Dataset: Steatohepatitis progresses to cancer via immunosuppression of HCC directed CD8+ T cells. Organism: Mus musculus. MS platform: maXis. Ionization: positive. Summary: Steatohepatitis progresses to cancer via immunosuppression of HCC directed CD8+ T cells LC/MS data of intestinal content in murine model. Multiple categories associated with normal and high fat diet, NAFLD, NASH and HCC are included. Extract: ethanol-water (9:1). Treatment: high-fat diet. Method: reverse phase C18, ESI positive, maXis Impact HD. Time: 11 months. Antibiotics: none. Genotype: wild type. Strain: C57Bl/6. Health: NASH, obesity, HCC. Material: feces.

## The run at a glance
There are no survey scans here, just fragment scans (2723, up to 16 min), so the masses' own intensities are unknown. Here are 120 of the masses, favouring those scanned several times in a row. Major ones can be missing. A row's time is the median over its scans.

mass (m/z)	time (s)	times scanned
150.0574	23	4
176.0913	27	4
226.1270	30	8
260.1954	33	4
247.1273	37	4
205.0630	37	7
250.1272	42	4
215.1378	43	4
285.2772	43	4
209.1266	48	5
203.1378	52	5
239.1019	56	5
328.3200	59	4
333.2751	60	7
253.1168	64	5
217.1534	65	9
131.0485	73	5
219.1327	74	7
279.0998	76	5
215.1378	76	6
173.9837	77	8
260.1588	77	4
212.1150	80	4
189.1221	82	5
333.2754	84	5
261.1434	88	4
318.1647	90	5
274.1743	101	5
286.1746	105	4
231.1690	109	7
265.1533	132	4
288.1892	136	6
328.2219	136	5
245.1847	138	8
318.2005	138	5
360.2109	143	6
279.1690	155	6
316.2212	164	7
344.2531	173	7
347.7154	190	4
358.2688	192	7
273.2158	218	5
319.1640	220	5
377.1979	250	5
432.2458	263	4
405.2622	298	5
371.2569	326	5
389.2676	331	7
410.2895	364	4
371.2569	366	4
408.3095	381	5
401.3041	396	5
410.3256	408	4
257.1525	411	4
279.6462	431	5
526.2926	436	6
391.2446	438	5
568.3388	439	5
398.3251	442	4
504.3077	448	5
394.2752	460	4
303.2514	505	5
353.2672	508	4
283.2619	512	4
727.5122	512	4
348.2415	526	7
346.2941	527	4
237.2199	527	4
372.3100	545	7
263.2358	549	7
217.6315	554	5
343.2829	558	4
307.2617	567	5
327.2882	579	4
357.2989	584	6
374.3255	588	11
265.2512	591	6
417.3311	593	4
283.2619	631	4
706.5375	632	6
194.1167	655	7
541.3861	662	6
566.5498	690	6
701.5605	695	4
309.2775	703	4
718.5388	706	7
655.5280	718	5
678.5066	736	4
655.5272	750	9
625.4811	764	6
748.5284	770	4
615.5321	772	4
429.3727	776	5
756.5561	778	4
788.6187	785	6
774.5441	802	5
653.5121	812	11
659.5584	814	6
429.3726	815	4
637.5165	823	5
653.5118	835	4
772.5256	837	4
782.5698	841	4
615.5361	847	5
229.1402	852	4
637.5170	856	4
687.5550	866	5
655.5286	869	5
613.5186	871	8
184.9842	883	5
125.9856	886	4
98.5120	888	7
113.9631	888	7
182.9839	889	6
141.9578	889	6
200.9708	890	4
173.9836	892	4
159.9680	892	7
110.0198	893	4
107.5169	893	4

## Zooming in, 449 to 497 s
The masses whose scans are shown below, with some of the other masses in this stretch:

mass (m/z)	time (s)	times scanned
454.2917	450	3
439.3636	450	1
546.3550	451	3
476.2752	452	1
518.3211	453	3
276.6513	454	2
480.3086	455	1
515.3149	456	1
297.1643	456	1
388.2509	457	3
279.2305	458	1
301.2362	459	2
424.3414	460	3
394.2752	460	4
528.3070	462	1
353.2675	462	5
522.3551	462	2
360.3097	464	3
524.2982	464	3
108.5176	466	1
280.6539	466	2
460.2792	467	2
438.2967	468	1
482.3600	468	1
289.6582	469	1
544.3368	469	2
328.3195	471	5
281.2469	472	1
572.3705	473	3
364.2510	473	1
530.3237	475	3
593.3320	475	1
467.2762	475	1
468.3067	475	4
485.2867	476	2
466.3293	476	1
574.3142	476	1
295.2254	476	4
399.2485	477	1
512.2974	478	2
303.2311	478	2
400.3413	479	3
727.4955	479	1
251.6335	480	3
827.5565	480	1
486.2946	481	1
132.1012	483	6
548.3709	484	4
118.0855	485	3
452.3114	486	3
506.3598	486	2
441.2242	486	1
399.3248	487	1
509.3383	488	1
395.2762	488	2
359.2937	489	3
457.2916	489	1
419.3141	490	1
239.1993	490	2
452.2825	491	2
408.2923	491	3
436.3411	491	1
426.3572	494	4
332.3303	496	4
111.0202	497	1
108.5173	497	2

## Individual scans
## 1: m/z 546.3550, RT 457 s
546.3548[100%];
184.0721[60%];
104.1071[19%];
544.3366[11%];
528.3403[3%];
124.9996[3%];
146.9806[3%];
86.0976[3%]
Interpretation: Probably LPC 20:3, C28H52NO7P, as [M+H]+.
Peak formulas, by exact mass: 104.1071 C5H14NO+; 124.9996 C2H6O4P+; 184.0721 C5H15NO4P+; 528.3403 C28H51NO6P+ (loss of H2O); 546.3548 C28H53NO7P+ precursor

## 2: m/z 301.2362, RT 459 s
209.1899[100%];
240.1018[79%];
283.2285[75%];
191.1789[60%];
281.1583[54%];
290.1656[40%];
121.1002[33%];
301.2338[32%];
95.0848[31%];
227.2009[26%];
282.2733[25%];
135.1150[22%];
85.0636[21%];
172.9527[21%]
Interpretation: A weak lead: MG 14:1, C17H32O4, [M+H]+.

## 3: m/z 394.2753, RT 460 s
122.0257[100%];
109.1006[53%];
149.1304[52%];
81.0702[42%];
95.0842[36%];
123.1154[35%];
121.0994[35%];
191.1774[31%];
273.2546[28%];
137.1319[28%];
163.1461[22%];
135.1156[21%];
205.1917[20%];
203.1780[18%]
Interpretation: [M+H]+ of C23H39NO2S; best candidate, uncertain: S-geranylgeranyl-cysteine, CC(C)=CCCC(C)=CCCC(C)=CCCC(C)=CCSCC(N)C(=O)O. Likely class: Prenol lipids.
Peak formulas, by exact mass: 81.0702 C6H9+; 95.0842 C7H11+; 109.1006 C8H13+; 121.0994 C9H13+; 122.0257 C3H8NO2S+; 123.1154 C9H15+; 135.1156 C10H15+; 137.1319 C10H17+; 149.1304 C11H17+; 163.1461 C12H19+; 191.1774 C14H23+; 203.1780 C15H23+ (loss of C8H17NO2S); 273.2546 C20H33+ (loss of C3H7NO2S)
Candidates for C23H39NO2S [M+H]+, with the chance of each: S-geranylgeranyl-cysteine, CC(C)=CCCC(C)=CCCC(C)=CCCC(C)=CCSCC(N)C(=O)O (56%); CC(C)=CCCC(C)=CCC(C=C(C)CCC=C(C)C)SCC(N)C(=O)O (6%); CC(C)=CCCC(C)=CCCC(C)=CCCC(C)=CCNC(CS)C(=O)O (5%); CC(C)=CCCC(C)=CCCC(C)=CCCC(C)=CCOC(=O)C(N)CS (3%); not listed (30%)

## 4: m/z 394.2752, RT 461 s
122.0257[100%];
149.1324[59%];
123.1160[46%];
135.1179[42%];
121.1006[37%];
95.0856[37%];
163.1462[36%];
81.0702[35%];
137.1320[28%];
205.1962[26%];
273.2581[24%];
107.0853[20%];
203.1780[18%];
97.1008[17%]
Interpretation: [M+H]+ of C23H39NO2S; best candidate, uncertain: S-geranylgeranyl-cysteine, CC(C)=CCCC(C)=CCCC(C)=CCCC(C)=CCSCC(N)C(=O)O.
Peak formulas, by exact mass: 81.0702 C6H9+; 95.0856 C7H11+; 97.1008 C7H13+; 107.0853 C8H11+; 121.1006 C9H13+; 122.0257 C3H8NO2S+; 123.1160 C9H15+; 137.1320 C10H17+; 149.1324 C11H17+; 163.1462 C12H19+; 203.1780 C15H23+ (loss of C8H17NO2S)
Candidates for C23H39NO2S [M+H]+, with the chance of each: S-geranylgeranyl-cysteine, CC(C)=CCCC(C)=CCCC(C)=CCCC(C)=CCSCC(N)C(=O)O (56%); CC(C)=CCCC(C)=CCC(C=C(C)CCC=C(C)C)SCC(N)C(=O)O (6%); CC(C)=CCCC(C)=CCCC(C)=CCCC(C)=CCNC(CS)C(=O)O (5%); CC(C)=CCCC(C)=CCCC(C)=CCCC(C)=CCOC(=O)C(N)CS (3%); not listed (30%)

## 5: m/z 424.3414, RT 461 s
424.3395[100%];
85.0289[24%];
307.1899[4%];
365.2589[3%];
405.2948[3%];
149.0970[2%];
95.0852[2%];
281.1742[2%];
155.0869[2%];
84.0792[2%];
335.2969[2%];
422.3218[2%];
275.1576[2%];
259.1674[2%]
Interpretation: Tentative composition C25H46NO4+.
Peak formulas, by exact mass: 84.0792 C5H10N+; 85.0289 C4H5O2+; 95.0852 C7H11+; 281.1742 C16H25O4+ (loss of C9H21N); 424.3395 C25H46NO4+ precursor

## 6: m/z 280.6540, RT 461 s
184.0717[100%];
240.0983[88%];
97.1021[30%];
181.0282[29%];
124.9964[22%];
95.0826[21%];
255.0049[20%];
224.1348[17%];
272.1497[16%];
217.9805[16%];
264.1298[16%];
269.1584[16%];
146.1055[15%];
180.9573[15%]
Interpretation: Likely inorganic or metal-containing ion. A better scan would help confirm this.

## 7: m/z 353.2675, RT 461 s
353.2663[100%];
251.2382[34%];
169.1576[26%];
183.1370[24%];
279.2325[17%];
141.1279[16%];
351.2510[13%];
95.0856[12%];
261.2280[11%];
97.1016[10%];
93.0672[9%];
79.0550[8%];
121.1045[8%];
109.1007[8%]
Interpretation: Tentative composition C21H37O4+.

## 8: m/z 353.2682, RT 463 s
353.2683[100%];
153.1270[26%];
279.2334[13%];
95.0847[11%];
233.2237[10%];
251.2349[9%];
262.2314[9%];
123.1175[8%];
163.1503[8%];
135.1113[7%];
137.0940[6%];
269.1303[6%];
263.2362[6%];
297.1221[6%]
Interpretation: Tentative composition C21H37O4+.

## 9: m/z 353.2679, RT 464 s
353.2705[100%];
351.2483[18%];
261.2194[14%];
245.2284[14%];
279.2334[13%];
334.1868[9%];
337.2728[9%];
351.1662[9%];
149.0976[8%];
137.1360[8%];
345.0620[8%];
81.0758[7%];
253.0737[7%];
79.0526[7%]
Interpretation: Tentative composition C21H37O4+.

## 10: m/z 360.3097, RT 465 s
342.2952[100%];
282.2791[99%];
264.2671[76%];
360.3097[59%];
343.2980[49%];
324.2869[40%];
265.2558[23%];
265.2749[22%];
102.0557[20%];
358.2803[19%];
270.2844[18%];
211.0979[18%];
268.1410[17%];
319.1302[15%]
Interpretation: C20H42NO4+; most likely C20H41NO4 as [M+H]+. No structure assigned.

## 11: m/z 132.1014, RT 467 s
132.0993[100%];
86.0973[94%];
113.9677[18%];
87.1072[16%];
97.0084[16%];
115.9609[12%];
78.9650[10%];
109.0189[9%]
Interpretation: Ranked ion formulas (unconfirmed): C6H14NO2+ 0.17. Fragments with one fitting formula: 86.0973 C5H12N+.

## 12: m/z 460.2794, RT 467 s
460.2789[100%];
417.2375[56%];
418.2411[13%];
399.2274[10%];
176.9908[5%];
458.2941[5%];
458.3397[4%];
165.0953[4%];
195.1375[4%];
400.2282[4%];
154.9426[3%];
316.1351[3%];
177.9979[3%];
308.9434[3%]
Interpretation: A weak lead: LPE O-16:1, C21H44NO6P, [M+Na]+.
Peak formulas, by exact mass: 176.9908 C3H7NaO5P+; 195.1375 C12H19O2+; 399.2274 C19H37NaO5P+ (loss of C2H7NO); 417.2375 C19H39NaO6P+ (loss of C2H5N); 460.2789 C21H44NNaO6P+ precursor

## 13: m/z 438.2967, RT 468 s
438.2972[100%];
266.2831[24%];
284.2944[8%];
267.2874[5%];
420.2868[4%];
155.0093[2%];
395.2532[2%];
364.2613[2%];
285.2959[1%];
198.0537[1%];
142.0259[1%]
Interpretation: Comes out with scan 12, and together they fit one molecule, C21H44NO6P, as [M+Na]+ there and [M+H]+ here. Tentative: LPE O-16:1 (C21H44NO6P, [M+H]+). The chain is known only by its carbons and double bonds.
Peak formulas, by exact mass: 142.0259 C2H9NO4P+; 155.0093 C3H8O5P+; 266.2831 C18H36N+ (loss of C3H9O6P); 284.2944 C18H38NO+ (loss of C3H7O5P); 364.2613 C18H39NO4P+ (loss of C3H6O2); 420.2868 C21H43NO5P+ (loss of H2O); 438.2972 C21H45NO6P+ precursor

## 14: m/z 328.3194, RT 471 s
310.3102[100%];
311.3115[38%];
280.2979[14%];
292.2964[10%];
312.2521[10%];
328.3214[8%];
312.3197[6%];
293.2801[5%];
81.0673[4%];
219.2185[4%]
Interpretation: C20H42NO2+; most likely C20H41NO2 as [M+H]+. No structure assigned.
Peak formulas, by exact mass: 280.2979 C19H38N+ (loss of CH4O2); 292.2964 C20H38N+ (loss of 2 H2O); 293.2801 C20H37O+ (loss of H2O + NH3); 310.3102 C20H40NO+ (loss of H2O); 328.3214 C20H42NO2+ precursor
Candidates for C20H41NO2 [M+H]+, with the chance of each: N,N-Dimethylsphingosine, CCCCCCCCCCCCCC=CC(O)C(CO)N(C)C (7%); 2-(methylamino)nonadec-4-ene-1,3-diol, CCCCCCCCCCCCCCC=CC(O)C(CO)NC (4%); not listed (89%)

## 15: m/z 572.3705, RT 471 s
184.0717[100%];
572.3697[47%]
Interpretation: A weak lead: LPC 22:4, C30H54NO7P, [M+H]+.
Peak formulas, by exact mass: 184.0717 C5H15NO4P+; 572.3697 C30H55NO7P+ precursor

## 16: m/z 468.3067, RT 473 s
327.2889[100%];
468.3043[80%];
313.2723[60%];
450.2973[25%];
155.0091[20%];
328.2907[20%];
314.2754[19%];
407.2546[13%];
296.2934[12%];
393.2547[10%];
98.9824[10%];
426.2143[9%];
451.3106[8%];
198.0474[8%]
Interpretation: Lipid: LPE 17:0 (C22H46NO7P, [M+H]+). The spectrum gives chain length, not branching or attachment site.
Peak formulas, by exact mass: 98.9824 H4O4P+; 155.0091 C3H8O5P+; 296.2934 C19H38NO+ (loss of C3H9O6P); 313.2723 C19H37O3+ (loss of C3H10NO4P); 327.2889 C20H39O3+ (loss of C2H8NO4P); 407.2546 C20H40O6P+ (loss of C2H7NO); 450.2973 C22H45NO6P+ (loss of H2O); 468.3043 C22H47NO7P+ precursor

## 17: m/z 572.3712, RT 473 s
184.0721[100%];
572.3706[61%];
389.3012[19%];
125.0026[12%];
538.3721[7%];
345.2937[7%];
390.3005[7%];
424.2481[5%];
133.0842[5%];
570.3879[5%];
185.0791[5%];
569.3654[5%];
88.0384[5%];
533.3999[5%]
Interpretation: C30H55NO7P+; most likely C30H54NO7P as [M+H]+. No structure assigned. Likely class: Glycerophospholipids.
Peak formulas, by exact mass: 88.0384 C3H6NO2+; 184.0721 C5H15NO4P+; 185.0791 C9H13O4+; 389.3012 C25H41O3+ (loss of C5H14NO4P); 390.3005 C24H40NO3+ (loss of C6H15O4P); 572.3706 C30H55NO7P+ precursor

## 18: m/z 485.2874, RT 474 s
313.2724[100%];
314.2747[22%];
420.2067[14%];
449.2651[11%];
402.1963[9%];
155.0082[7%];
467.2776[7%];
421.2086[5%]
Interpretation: Tentative: LPG 16:0 (C22H45O9P, [M+H]+).
Peak formulas, by exact mass: 155.0082 C3H8O5P+; 313.2724 C19H37O3+ (loss of C3H9O6P); 449.2651 C22H42O7P+ (loss of 2 H2O)

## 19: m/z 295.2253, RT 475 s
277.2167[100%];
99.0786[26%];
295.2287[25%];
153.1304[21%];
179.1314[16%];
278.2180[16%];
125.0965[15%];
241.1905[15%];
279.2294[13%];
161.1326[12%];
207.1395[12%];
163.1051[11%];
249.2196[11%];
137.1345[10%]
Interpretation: Composition C18H31O3+; not identified further.
Peak formulas, by exact mass: 99.0786 C6H11O+ (loss of C12H20O2); 125.0965 C8H13O+ (loss of C10H18O2); 161.1326 C12H17+ (loss of C6H14O3); 249.2196 C17H29O+ (loss of CH2O2); 277.2167 C18H29O2+ (loss of H2O); 295.2287 C18H31O3+ precursor

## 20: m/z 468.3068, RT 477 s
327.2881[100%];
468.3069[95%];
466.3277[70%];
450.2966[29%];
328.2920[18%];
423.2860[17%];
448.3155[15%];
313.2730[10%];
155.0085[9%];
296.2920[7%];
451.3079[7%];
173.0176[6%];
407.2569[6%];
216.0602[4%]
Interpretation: LPE 17:0, C22H46NO7P, [M+H]+; lysophosphatidylethanolamine by its class-specific fragments. The spectrum gives chain length, not branching or attachment site.
Peak formulas, by exact mass: 155.0085 C3H8O5P+; 216.0602 C5H15NO6P+; 296.2920 C19H38NO+ (loss of C3H9O6P); 313.2730 C19H37O3+ (loss of C3H10NO4P); 327.2881 C20H39O3+ (loss of C2H8NO4P); 407.2569 C20H40O6P+ (loss of C2H7NO); 423.2860 C21H44O6P+ (loss of CH3NO); 450.2966 C22H45NO6P+ (loss of H2O); 468.3069 C22H47NO7P+ precursor

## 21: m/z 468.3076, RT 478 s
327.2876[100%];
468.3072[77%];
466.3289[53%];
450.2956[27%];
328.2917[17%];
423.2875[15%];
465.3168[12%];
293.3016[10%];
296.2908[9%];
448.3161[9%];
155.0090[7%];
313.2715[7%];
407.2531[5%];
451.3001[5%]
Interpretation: lysophosphatidylethanolamine; LPE 17:0; C22H46NO7P; [M+H]+.
Peak formulas, by exact mass: 155.0090 C3H8O5P+; 296.2908 C19H38NO+ (loss of C3H9O6P); 313.2715 C19H37O3+ (loss of C3H10NO4P); 327.2876 C20H39O3+ (loss of C2H8NO4P); 407.2531 C20H40O6P+ (loss of C2H7NO); 423.2875 C21H44O6P+ (loss of CH3NO); 450.2956 C22H45NO6P+ (loss of H2O); 468.3072 C22H47NO7P+ precursor

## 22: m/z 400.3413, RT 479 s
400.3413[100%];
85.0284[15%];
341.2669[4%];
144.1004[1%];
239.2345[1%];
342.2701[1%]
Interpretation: Level 3: CAR 16:0 | C23H45NO4 | [M+H]+. The spectrum gives chain length, not branching or attachment site.
Peak formulas, by exact mass: 85.0284 C4H5O2+; 144.1004 C7H14NO2+; 239.2345 C16H31O+ (loss of C7H15NO3); 341.2669 C20H37O4+ (loss of C3H9N); 400.3413 C23H46NO4+ precursor

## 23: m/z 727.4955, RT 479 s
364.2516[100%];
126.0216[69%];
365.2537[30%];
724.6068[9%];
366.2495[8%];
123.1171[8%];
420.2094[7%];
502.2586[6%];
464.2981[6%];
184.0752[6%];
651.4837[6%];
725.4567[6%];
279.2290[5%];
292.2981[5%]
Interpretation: [2M+H]+ of C18H37NO4S; a weak lead is Tau-C16:0, CCCCCCCCCCCCCCCC(=O)NCCS(=O)(=O)O or something close to it. This ion alone may not settle the call.
Peak formulas, by exact mass: 123.1171 C9H15+; 126.0216 C2H8NO3S+; 184.0752 C12H10NO+; 292.2981 C20H38N+; 364.2516 C18H38NO4S+; 651.4837 C35H71O8S+ (loss of CH4N2S)

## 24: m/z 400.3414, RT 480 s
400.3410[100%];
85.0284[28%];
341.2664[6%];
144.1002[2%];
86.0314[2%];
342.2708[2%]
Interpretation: CAR 16:0, C23H45NO4, [M+H]+; acylcarnitine by its class-specific fragments.
Peak formulas, by exact mass: 85.0284 C4H5O2+; 144.1002 C7H14NO2+; 341.2664 C20H37O4+ (loss of C3H9N); 400.3410 C23H46NO4+ precursor

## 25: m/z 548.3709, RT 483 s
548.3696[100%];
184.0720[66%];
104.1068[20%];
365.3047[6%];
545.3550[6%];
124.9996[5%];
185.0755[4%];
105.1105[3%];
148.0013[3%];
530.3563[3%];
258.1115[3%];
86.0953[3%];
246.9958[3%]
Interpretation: Fragments are those of a lysophosphatidylcholine. Mass fits LPC 20:2, C28H54NO7P, as [M+H]+.
Peak formulas, by exact mass: 86.0953 C5H12N+; 104.1068 C5H14NO+; 124.9996 C2H6O4P+; 184.0720 C5H15NO4P+; 258.1115 C15H16NO3+; 365.3047 C23H41O3+ (loss of C5H14NO4P); 530.3563 C28H53NO6P+ (loss of H2O); 548.3696 C28H55NO7P+ precursor

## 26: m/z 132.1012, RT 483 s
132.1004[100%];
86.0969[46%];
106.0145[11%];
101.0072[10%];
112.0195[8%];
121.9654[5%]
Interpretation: C6H14NO2+; most likely C6H13NO2 as [M+H]+. No structure assigned. Likely class: Carboxylic acids and derivatives.
Peak formulas, by exact mass: 86.0969 C5H12N+ (loss of CH2O2); 132.1004 C6H14NO2+ precursor
Candidates for C6H13NO2 [M+H]+, with the chance of each: Isoleucine, CCC(C)C(N)C(=O)O (27%); Leucine, CC(C)CC(N)C(=O)O (4%); not listed (69%)

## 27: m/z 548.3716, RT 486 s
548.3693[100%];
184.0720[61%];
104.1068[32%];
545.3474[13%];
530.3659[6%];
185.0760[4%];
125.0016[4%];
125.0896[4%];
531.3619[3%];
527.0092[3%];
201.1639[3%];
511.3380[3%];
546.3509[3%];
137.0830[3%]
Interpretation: Lipid: LPC 20:2 (C28H54NO7P, [M+H]+).
Peak formulas, by exact mass: 104.1068 C5H14NO+; 184.0720 C5H15NO4P+; 201.1639 C15H21+; 548.3693 C28H55NO7P+ precursor

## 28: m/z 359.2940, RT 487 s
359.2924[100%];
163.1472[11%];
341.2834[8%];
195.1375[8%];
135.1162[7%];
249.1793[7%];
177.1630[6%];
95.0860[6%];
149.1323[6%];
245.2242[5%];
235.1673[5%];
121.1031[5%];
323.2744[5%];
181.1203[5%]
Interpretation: Composition C24H39O2+; not identified further. Likely class: Steroids and steroid derivatives.
Peak formulas, by exact mass: 95.0860 C7H11+; 135.1162 C10H15+; 149.1323 C11H17+; 163.1472 C12H19+ (loss of C12H20O2); 177.1630 C13H21+ (loss of C11H18O2); 181.1203 C11H17O2+ (loss of C13H22); 195.1375 C12H19O2+ (loss of C12H20); 235.1673 C15H23O2+ (loss of C9H16); 245.2242 C18H29+ (loss of C6H10O2); 323.2744 C24H35+ (loss of 2 H2O); 341.2834 C24H37O+ (loss of H2O); 359.2924 C24H39O2+ precursor

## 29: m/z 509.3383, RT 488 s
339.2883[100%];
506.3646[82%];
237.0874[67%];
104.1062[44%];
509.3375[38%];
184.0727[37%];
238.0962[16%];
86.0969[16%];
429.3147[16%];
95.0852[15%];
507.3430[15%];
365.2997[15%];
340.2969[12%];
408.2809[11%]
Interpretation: Fragments with one fitting formula: 104.1062 C5H14NO+, 95.0852 C7H11+, 86.0969 C5H12N+.

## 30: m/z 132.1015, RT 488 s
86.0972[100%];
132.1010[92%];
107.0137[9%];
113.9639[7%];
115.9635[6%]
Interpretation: C6H14NO2+; most likely C6H13NO2 as [M+H]+. No structure assigned. Likely class: Carboxylic acids and derivatives.
Peak formulas, by exact mass: 86.0972 C5H12N+ (loss of CH2O2); 132.1010 C6H14NO2+ precursor
Candidates for C6H13NO2 [M+H]+, with the chance of each: Isoleucine, CCC(C)C(N)C(=O)O (27%); Leucine, CC(C)CC(N)C(=O)O (5%); not listed (68%)

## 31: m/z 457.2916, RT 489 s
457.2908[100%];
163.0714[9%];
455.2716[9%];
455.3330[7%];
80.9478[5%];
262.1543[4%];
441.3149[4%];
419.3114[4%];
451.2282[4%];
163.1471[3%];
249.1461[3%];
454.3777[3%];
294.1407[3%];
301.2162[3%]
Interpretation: Tentative composition C26H42NaO5+. This ion alone may not settle the call.

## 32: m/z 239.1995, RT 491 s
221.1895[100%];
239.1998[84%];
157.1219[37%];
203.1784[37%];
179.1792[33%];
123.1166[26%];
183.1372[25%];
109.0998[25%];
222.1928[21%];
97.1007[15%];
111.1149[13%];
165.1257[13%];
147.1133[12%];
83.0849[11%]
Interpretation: C15H27O2+; most likely C15H26O2 as [M+H]+. No structure assigned.
Peak formulas, by exact mass: 83.0849 C6H11+ (loss of C9H16O2); 97.1007 C7H13+ (loss of C8H14O2); 109.0998 C8H13+ (loss of C7H14O2); 111.1149 C8H15+ (loss of C7H12O2); 123.1166 C9H15+ (loss of C6H12O2); 157.1219 C9H17O2+ (loss of C6H10); 165.1257 C11H17O+ (loss of C4H10O); 179.1792 C13H23+ (loss of C2H4O2); 183.1372 C11H19O2+ (loss of C4H8); 203.1784 C15H23+ (loss of 2 H2O); 221.1895 C15H25O+ (loss of H2O); 239.1998 C15H27O2+ precursor

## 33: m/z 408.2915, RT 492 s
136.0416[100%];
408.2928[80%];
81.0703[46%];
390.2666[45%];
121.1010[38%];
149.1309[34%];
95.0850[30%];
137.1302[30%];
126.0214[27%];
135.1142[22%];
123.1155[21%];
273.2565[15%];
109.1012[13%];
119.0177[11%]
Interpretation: C24H42NO2S+; most likely C24H41NO2S as [M+H]+. No structure assigned. Likely class: Prenol lipids.
Peak formulas, by exact mass: 81.0703 C6H9+; 95.0850 C7H11+; 109.1012 C8H13+; 121.1010 C9H13+; 123.1155 C9H15+; 136.0416 C4H10NO2S+; 149.1309 C11H17+; 273.2565 C20H33+ (loss of C4H9NO2S); 408.2928 C24H42NO2S+ precursor
Candidates for C24H41NO2S [M+H]+, with the chance of each: COC(=O)C(N)CSCC=C(C)CCC=C(C)CCC=C(C)CCC=C(C)C (33%); COC(=O)C(CS)NCC=C(C)CCC=C(C)CCC=C(C)CCC=C(C)C (5%); COC(=O)C(N)CSC(C=C(C)CCC=C(C)C)CC=C(C)CCC=C(C)C (3%); not listed (59%)

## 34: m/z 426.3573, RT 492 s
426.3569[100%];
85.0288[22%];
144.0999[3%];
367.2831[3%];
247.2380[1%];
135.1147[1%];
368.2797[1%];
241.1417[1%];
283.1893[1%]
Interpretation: Fragments are those of a acylcarnitine. Mass fits CAR 18:1, C25H47NO4, as [M+H]+.
Peak formulas, by exact mass: 85.0288 C4H5O2+; 135.1147 C10H15+; 144.0999 C7H14NO2+; 241.1417 C13H21O4+ (loss of C12H27N); 283.1893 C16H27O4+ (loss of C9H21N); 367.2831 C22H39O4+ (loss of C3H9N); 368.2797 C21H38NO4+ (loss of C4H10); 426.3569 C25H48NO4+ precursor

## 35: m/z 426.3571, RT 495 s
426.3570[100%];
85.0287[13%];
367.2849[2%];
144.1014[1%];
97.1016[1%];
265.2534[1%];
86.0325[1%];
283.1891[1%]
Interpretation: acylcarnitine; CAR 18:1; C25H47NO4; [M+H]+.
Peak formulas, by exact mass: 85.0287 C4H5O2+; 97.1016 C7H13+; 144.1014 C7H14NO2+; 265.2534 C18H33O+ (loss of C7H15NO3); 283.1891 C16H27O4+ (loss of C9H21N); 367.2849 C22H39O4+ (loss of C3H9N); 426.3570 C25H48NO4+ precursor

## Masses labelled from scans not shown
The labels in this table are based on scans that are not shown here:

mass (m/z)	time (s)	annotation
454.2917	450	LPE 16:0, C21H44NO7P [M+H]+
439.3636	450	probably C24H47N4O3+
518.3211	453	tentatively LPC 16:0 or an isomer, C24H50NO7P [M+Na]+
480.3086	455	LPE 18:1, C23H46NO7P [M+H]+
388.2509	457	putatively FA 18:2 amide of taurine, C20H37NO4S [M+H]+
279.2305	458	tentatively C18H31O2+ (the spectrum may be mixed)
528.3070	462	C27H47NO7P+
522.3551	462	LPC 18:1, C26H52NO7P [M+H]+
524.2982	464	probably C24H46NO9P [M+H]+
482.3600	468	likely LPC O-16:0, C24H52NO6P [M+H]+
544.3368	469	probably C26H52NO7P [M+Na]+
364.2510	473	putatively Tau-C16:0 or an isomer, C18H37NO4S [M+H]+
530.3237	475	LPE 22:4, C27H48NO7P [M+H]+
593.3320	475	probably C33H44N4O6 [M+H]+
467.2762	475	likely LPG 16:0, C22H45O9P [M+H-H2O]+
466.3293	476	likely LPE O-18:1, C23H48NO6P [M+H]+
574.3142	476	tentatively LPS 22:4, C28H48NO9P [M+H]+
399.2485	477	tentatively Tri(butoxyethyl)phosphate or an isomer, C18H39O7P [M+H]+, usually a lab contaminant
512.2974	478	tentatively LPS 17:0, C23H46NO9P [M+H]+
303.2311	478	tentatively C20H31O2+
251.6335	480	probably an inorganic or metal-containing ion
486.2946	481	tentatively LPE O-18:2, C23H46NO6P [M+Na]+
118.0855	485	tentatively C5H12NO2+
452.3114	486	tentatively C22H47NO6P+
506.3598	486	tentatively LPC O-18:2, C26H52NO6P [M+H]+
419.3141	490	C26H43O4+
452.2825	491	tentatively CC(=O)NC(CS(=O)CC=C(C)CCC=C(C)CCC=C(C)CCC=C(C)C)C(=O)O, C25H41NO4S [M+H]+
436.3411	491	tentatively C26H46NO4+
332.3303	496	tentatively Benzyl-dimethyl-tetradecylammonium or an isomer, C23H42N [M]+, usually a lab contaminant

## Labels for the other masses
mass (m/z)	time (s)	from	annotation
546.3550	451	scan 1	likely LPC 20:3, C28H52NO7P [M+H]+
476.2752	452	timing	probably [M+Na]+ of the molecule that gives 454.2917 (LPE 16:0)
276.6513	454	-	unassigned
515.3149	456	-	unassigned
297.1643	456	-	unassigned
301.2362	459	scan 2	tentatively MG 14:1, C17H32O4 [M+H]+
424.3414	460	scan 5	tentatively C25H46NO4+
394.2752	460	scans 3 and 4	tentatively S-geranylgeranyl-cysteine, C23H39NO2S [M+H]+
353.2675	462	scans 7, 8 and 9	tentatively C21H37O4+
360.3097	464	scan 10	probably C20H41NO4 [M+H]+
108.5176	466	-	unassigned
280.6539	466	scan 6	probably an inorganic or metal-containing ion
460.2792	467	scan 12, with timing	probably [M+Na]+ of the molecule that gives 438.2967 (tentatively LPE O-16:1 or an isomer)
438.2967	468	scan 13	tentatively LPE O-16:1 or an isomer, C21H44NO6P [M+H]+
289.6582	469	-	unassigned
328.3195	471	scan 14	probably C20H41NO2 [M+H]+
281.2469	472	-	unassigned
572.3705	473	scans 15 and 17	tentatively LPC 22:4, C30H54NO7P [M+H]+
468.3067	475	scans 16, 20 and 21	LPE 17:0, C22H46NO7P [M+H]+
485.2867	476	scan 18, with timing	probably [M+H]+ of the molecule that gives 467.2762 (likely LPG 16:0)
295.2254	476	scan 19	C18H31O3+
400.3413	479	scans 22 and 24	CAR 16:0, C23H45NO4 [M+H]+
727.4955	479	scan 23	tentatively Tau-C16:0 or an isomer, C18H37NO4S [2M+H]+
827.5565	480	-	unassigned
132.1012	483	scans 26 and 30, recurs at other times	probably C6H13NO2 [M+H]+ (perhaps background, or a peak's tail)
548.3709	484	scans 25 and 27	LPC 20:2, C28H54NO7P [M+H]+
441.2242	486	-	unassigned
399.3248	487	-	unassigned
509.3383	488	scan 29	unassigned
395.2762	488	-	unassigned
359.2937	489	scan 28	C24H39O2+
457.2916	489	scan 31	tentatively C26H42NaO5+
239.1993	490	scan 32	probably C15H26O2 [M+H]+
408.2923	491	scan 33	probably C24H41NO2S [M+H]+
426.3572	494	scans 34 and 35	CAR 18:1, C25H47NO4 [M+H]+
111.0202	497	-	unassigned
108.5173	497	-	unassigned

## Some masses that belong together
- At 450 s, 2 masses probably come from one molecule, LPE 16:0 (C21H44NO7P): 454.2917 [M+H]+ and 476.2752 [M+Na]+.
- At 468 s, 2 masses probably come from one molecule, tentatively LPE O-16:1 or an isomer (C21H44NO6P): 438.2967 [M+H]+ and 460.2792 [M+Na]+.
- At 475 s, 2 masses probably come from one molecule, likely LPG 16:0 (C22H45O9P): 467.2762 [M+H-H2O]+ and 485.2867 [M+H]+.